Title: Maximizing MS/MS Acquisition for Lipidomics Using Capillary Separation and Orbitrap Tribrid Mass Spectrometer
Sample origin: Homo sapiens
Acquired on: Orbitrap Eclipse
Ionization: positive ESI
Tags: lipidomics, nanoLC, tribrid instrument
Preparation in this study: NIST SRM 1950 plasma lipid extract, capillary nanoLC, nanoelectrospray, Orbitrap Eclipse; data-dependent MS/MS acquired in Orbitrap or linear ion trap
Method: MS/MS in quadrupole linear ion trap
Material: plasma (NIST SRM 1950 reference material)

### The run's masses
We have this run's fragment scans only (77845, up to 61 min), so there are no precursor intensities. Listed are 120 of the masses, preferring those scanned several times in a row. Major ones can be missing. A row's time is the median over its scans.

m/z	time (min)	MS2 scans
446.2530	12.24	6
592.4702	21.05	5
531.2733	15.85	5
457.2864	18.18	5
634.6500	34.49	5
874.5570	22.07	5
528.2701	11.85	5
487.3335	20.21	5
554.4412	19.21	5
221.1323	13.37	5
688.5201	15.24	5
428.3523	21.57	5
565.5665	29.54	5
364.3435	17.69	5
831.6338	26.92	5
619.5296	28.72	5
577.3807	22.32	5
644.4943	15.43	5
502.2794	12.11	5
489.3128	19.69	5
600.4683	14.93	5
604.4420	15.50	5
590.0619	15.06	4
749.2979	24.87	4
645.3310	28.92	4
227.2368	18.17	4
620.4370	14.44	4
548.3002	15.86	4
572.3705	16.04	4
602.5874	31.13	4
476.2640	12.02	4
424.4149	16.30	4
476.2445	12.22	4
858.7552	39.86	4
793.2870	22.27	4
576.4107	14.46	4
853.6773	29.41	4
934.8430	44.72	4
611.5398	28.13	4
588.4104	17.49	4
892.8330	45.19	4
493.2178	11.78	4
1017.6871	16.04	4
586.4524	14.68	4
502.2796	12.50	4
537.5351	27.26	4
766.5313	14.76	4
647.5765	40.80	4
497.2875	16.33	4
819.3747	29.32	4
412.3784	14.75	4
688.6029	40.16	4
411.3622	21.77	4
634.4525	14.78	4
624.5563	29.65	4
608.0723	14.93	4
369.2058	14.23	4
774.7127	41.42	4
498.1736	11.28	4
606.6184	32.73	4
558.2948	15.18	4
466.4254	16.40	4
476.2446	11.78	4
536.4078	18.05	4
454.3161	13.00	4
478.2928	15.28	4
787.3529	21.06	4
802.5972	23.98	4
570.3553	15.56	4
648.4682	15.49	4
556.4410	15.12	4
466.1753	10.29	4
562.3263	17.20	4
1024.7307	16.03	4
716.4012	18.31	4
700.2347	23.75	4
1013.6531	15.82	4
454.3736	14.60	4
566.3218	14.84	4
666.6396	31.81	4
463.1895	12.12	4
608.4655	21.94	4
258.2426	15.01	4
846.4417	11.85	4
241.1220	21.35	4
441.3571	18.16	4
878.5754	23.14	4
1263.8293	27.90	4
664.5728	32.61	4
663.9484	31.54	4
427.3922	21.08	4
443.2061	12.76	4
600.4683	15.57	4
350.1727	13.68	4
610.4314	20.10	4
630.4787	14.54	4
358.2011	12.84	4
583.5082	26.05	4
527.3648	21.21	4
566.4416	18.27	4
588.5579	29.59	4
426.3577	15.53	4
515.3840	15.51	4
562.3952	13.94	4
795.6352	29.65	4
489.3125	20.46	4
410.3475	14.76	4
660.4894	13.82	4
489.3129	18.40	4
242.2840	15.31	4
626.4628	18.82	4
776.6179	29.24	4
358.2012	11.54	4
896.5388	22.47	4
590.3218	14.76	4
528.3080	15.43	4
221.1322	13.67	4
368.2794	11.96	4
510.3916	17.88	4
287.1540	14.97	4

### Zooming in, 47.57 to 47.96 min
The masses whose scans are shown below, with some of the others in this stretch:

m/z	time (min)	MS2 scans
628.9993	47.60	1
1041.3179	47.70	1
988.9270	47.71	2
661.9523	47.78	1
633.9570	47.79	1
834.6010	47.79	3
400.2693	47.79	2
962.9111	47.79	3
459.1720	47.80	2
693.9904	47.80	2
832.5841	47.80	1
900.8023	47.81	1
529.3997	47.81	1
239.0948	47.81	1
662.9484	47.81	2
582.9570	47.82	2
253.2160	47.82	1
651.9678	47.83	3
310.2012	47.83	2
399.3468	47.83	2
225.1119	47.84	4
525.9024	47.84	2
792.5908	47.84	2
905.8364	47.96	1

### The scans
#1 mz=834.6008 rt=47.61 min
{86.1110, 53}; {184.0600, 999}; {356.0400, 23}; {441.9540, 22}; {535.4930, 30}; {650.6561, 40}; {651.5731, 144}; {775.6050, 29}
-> Probably PC 40:6, C48H84NO8P, as [M+H]+.
Peak assignments:
m/z 184.0600 C8H10NO4+
m/z 651.5731 C47H73N+•

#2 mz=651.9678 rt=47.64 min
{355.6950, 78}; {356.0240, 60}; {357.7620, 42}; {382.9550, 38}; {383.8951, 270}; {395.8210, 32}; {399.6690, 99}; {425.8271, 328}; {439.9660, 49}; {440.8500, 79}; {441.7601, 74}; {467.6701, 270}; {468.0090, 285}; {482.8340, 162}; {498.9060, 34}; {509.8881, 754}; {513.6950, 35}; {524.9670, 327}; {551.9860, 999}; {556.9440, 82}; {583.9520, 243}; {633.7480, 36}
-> Reads as inorganic or metal-containing ion.

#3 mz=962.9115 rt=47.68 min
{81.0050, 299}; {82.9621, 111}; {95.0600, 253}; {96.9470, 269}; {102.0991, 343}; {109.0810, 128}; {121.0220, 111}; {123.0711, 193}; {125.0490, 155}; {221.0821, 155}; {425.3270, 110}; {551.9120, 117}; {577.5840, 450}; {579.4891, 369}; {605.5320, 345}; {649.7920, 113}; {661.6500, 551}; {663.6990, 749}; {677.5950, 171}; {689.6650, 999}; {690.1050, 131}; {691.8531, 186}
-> Ion formula probably C61H120NO6+.

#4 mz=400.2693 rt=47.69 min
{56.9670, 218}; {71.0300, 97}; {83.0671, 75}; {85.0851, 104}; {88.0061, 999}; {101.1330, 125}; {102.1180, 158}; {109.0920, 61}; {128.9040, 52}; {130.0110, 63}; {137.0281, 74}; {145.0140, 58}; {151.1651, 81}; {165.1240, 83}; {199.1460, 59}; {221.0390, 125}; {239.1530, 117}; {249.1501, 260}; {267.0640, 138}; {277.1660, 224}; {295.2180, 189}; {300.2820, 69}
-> Ion formula probably C21H38NO6+. Much of the strong signal is not assigned to this ion.

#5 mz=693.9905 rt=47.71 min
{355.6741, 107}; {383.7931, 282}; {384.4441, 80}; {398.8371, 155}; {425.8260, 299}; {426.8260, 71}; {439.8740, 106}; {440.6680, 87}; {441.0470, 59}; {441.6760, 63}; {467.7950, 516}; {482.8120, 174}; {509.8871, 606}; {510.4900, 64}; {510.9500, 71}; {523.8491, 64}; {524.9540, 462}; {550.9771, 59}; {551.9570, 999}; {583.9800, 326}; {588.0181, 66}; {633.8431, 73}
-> Reads as inorganic or metal-containing ion.

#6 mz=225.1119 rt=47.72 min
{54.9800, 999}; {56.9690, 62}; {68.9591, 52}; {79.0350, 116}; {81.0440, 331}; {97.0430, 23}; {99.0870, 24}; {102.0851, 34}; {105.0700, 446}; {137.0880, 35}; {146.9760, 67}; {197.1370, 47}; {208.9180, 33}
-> Composition C12H17O4+; not identified further. A better scan would help confirm this.

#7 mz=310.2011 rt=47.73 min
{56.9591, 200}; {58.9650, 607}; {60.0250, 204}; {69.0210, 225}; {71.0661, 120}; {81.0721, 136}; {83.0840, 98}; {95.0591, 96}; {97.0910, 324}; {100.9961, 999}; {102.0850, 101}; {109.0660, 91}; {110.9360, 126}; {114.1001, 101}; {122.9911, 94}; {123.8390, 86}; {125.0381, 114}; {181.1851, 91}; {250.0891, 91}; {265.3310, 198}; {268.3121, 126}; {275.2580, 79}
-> Ion formula probably C17H28NO4+. Much of the strong signal is not assigned to this ion.

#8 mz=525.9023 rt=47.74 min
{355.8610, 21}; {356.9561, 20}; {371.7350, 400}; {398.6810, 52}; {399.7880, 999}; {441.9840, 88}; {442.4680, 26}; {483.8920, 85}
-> Reads as inorganic or metal-containing ion.

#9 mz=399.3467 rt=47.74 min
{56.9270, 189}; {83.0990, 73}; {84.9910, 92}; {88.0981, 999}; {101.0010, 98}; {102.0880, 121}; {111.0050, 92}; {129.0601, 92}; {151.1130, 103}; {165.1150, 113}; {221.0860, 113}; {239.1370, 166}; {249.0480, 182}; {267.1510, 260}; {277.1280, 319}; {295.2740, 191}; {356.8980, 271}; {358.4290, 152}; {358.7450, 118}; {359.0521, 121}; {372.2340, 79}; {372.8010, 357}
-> Ion formula probably C24H47O4+. Much of the strong signal is not assigned to this ion.

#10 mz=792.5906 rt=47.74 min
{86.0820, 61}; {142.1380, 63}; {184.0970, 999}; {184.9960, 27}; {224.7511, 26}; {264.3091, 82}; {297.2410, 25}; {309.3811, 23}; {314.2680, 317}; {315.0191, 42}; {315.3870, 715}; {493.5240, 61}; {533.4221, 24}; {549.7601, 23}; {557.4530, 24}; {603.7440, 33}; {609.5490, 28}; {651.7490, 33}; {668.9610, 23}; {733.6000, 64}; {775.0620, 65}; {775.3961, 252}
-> Probably PC 38:4, C46H84NO8P, as [M+H-H2O]+.
Peak assignments:
m/z 184.0970 C9H14NO3+
m/z 314.2680 C18H36NO3+

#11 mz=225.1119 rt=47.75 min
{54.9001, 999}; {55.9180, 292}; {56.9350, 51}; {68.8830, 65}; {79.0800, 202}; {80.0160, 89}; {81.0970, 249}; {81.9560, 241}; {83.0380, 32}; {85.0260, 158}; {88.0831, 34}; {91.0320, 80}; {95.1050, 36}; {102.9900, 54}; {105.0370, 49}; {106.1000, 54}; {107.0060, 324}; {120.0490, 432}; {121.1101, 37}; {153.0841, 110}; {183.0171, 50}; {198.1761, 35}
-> Composition C12H17O4+; not identified further. A better scan would help confirm this. Much of the strong signal is not assigned to this ion.

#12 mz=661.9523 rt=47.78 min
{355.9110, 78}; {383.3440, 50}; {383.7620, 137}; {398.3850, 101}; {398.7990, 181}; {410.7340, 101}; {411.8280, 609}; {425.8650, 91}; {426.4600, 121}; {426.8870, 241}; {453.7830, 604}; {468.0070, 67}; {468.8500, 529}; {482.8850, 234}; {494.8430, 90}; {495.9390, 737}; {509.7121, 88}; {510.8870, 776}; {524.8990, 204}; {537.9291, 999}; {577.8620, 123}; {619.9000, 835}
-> Reads as inorganic or metal-containing ion.

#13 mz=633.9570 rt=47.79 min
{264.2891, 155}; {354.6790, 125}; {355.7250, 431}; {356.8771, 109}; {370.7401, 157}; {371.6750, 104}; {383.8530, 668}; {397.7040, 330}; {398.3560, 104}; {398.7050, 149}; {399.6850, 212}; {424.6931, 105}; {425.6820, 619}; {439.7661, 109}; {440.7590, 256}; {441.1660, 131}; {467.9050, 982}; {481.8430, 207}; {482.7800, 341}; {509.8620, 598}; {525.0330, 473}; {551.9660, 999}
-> Reads as inorganic or metal-containing ion.

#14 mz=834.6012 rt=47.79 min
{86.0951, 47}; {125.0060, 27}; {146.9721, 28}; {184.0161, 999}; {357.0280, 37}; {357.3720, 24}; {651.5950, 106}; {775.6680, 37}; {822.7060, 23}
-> Ion C48H85NO8P+, likely [M+H]+ of C48H84NO8P; structure open. Class: Glycerophospholipids. A better scan would help confirm this.
Peak assignments:
m/z 184.0161 C7H7NO3P+

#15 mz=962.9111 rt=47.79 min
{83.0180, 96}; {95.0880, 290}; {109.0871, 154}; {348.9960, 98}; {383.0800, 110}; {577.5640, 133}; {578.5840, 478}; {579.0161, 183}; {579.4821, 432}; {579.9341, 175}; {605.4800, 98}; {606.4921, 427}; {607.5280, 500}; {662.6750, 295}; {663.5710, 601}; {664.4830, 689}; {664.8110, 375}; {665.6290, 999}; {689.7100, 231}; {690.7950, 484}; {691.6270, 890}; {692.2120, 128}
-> Composition C61H120NO6+; not identified further.

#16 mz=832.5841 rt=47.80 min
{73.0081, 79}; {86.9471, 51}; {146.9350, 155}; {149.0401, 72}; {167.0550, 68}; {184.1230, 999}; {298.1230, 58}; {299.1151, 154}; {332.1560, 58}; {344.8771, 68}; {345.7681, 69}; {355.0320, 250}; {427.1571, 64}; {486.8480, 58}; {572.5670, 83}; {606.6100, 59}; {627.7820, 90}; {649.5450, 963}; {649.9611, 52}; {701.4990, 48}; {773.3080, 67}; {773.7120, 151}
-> Composition C46H84NNaO8P+; not identified further. This ion alone may not settle the call.

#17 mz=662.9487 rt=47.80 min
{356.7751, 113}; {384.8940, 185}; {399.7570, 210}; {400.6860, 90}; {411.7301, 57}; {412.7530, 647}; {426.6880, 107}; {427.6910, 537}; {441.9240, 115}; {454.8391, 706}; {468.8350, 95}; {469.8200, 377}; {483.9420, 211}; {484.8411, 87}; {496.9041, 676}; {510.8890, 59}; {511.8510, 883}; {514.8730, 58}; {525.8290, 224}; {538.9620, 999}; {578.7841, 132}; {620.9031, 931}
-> Reads as inorganic or metal-containing ion.

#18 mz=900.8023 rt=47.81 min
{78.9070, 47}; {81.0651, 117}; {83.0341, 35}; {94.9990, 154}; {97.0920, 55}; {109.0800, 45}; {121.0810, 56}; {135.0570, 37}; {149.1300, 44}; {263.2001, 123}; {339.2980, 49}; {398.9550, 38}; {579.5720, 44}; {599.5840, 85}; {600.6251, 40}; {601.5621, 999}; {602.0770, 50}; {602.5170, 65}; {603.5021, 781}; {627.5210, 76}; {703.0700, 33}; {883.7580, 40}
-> Ion formula probably C57H106NO6+. Class: Glycerolipids.
Peak assignments:
m/z 263.2001 C17H27O2+

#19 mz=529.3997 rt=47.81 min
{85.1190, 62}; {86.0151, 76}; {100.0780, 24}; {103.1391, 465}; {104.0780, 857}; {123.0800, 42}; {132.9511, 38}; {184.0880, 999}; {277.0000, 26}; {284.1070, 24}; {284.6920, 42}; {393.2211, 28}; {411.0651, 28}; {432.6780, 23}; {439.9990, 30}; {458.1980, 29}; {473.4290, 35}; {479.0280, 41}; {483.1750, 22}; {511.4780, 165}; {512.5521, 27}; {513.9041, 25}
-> Ion formula probably C32H53N2O4+.

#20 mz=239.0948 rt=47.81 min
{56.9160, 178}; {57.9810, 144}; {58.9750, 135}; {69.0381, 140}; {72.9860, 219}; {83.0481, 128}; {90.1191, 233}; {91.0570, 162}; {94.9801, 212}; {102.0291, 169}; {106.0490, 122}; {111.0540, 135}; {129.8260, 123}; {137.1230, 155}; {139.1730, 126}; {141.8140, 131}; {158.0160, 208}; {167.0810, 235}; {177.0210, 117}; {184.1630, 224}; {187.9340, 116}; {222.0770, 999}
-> No formula scored well. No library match.

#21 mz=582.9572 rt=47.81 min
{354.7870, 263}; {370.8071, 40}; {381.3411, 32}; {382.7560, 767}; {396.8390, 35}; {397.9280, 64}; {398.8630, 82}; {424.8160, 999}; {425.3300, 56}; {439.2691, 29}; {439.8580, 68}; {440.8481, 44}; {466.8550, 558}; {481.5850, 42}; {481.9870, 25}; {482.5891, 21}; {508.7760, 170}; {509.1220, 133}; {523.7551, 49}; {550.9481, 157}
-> Reads as inorganic or metal-containing ion.

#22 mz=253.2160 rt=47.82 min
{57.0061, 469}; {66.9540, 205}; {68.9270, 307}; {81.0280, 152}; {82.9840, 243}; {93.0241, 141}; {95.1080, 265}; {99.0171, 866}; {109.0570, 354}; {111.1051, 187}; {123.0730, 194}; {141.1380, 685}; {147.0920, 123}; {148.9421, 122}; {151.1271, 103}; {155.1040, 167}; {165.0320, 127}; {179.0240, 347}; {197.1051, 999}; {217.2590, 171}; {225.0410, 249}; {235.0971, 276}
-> No formula scored well. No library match.

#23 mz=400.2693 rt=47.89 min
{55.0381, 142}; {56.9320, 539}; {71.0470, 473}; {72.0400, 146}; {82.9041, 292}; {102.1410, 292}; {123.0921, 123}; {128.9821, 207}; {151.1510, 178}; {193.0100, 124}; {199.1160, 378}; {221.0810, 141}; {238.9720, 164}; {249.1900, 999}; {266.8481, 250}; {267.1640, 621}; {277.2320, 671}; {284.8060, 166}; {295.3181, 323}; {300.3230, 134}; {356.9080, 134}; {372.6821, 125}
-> Ion formula probably C21H38NO6+. A better scan would help confirm this. Much of the strong signal is not assigned to this ion.

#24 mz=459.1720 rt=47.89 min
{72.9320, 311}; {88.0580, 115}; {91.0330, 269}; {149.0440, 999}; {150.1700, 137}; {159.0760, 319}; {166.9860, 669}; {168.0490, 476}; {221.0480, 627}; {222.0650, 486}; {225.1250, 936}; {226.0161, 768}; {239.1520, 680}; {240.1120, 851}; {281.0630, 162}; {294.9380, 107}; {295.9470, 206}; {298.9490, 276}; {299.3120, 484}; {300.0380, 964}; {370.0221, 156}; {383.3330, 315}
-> No formula scored well. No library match.

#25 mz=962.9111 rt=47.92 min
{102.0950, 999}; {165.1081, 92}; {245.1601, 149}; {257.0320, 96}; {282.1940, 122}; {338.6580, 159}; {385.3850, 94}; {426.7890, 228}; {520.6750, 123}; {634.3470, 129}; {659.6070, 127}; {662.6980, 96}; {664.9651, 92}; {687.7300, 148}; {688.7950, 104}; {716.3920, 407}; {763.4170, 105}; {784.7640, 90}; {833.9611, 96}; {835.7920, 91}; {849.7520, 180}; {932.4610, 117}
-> Ion formula probably C61H120NO6+. Much of the strong signal is not assigned to this ion.

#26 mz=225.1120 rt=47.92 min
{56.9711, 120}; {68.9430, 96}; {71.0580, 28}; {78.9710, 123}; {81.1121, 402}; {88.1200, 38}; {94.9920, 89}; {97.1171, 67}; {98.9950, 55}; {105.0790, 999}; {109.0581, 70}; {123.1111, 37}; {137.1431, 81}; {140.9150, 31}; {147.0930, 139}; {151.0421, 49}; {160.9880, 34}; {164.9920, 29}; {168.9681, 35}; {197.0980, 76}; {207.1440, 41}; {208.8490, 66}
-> Composition C12H17O4+; not identified further. A better scan would help confirm this.

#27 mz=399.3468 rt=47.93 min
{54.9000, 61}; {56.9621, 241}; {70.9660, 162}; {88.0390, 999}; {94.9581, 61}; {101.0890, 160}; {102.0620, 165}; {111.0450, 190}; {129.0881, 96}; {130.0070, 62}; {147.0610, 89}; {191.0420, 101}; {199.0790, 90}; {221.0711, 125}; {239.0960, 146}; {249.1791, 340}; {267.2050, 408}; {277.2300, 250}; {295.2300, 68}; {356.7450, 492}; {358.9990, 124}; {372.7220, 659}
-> Ion formula probably C24H47O4+. Much of the strong signal is not assigned to this ion.

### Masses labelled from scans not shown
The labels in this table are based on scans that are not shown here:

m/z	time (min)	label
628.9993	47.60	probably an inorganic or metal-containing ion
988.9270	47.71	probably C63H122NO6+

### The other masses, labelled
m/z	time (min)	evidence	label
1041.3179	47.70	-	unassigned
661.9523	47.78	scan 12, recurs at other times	probably an inorganic or metal-containing ion (perhaps background, or a peak's tail)
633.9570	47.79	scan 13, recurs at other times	probably an inorganic or metal-containing ion (perhaps background, or a peak's tail)
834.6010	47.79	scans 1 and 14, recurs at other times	likely PC 40:6, C48H84NO8P [M+H]+ (perhaps background, or a peak's tail)
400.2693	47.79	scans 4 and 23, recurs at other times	tentatively C21H38NO6+ (the spectrum may be mixed) (perhaps background, or a peak's tail)
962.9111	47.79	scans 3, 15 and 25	tentatively C61H120NO6+
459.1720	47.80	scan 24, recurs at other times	unassigned (perhaps background, or a peak's tail)
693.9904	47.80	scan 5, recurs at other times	probably an inorganic or metal-containing ion (perhaps background, or a peak's tail)
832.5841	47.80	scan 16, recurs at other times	probably C46H84NNaO8P+ (perhaps background, or a peak's tail)
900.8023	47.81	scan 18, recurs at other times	tentatively C57H106NO6+ (perhaps background, or a peak's tail)
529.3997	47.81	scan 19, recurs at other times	tentatively C32H53N2O4+ (perhaps background, or a peak's tail)
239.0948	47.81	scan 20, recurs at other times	unassigned (perhaps background, or a peak's tail)
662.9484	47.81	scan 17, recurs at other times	probably an inorganic or metal-containing ion (perhaps background, or a peak's tail)
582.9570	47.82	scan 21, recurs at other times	probably an inorganic or metal-containing ion (perhaps background, or a peak's tail)
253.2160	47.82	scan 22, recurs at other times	unassigned (perhaps background, or a peak's tail)
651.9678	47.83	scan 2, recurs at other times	probably an inorganic or metal-containing ion (perhaps background, or a peak's tail)
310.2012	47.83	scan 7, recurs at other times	tentatively C17H28NO4+ (the spectrum may be mixed) (perhaps background, or a peak's tail)
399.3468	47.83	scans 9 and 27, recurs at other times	tentatively C24H47O4+ (the spectrum may be mixed) (perhaps background, or a peak's tail)
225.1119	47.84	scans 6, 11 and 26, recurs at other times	probably C12H17O4+ (perhaps background, or a peak's tail)
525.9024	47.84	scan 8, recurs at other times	probably an inorganic or metal-containing ion (perhaps background, or a peak's tail)
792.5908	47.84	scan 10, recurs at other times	likely PC 38:4, C46H84NO8P [M+H-H2O]+ (perhaps background, or a peak's tail)
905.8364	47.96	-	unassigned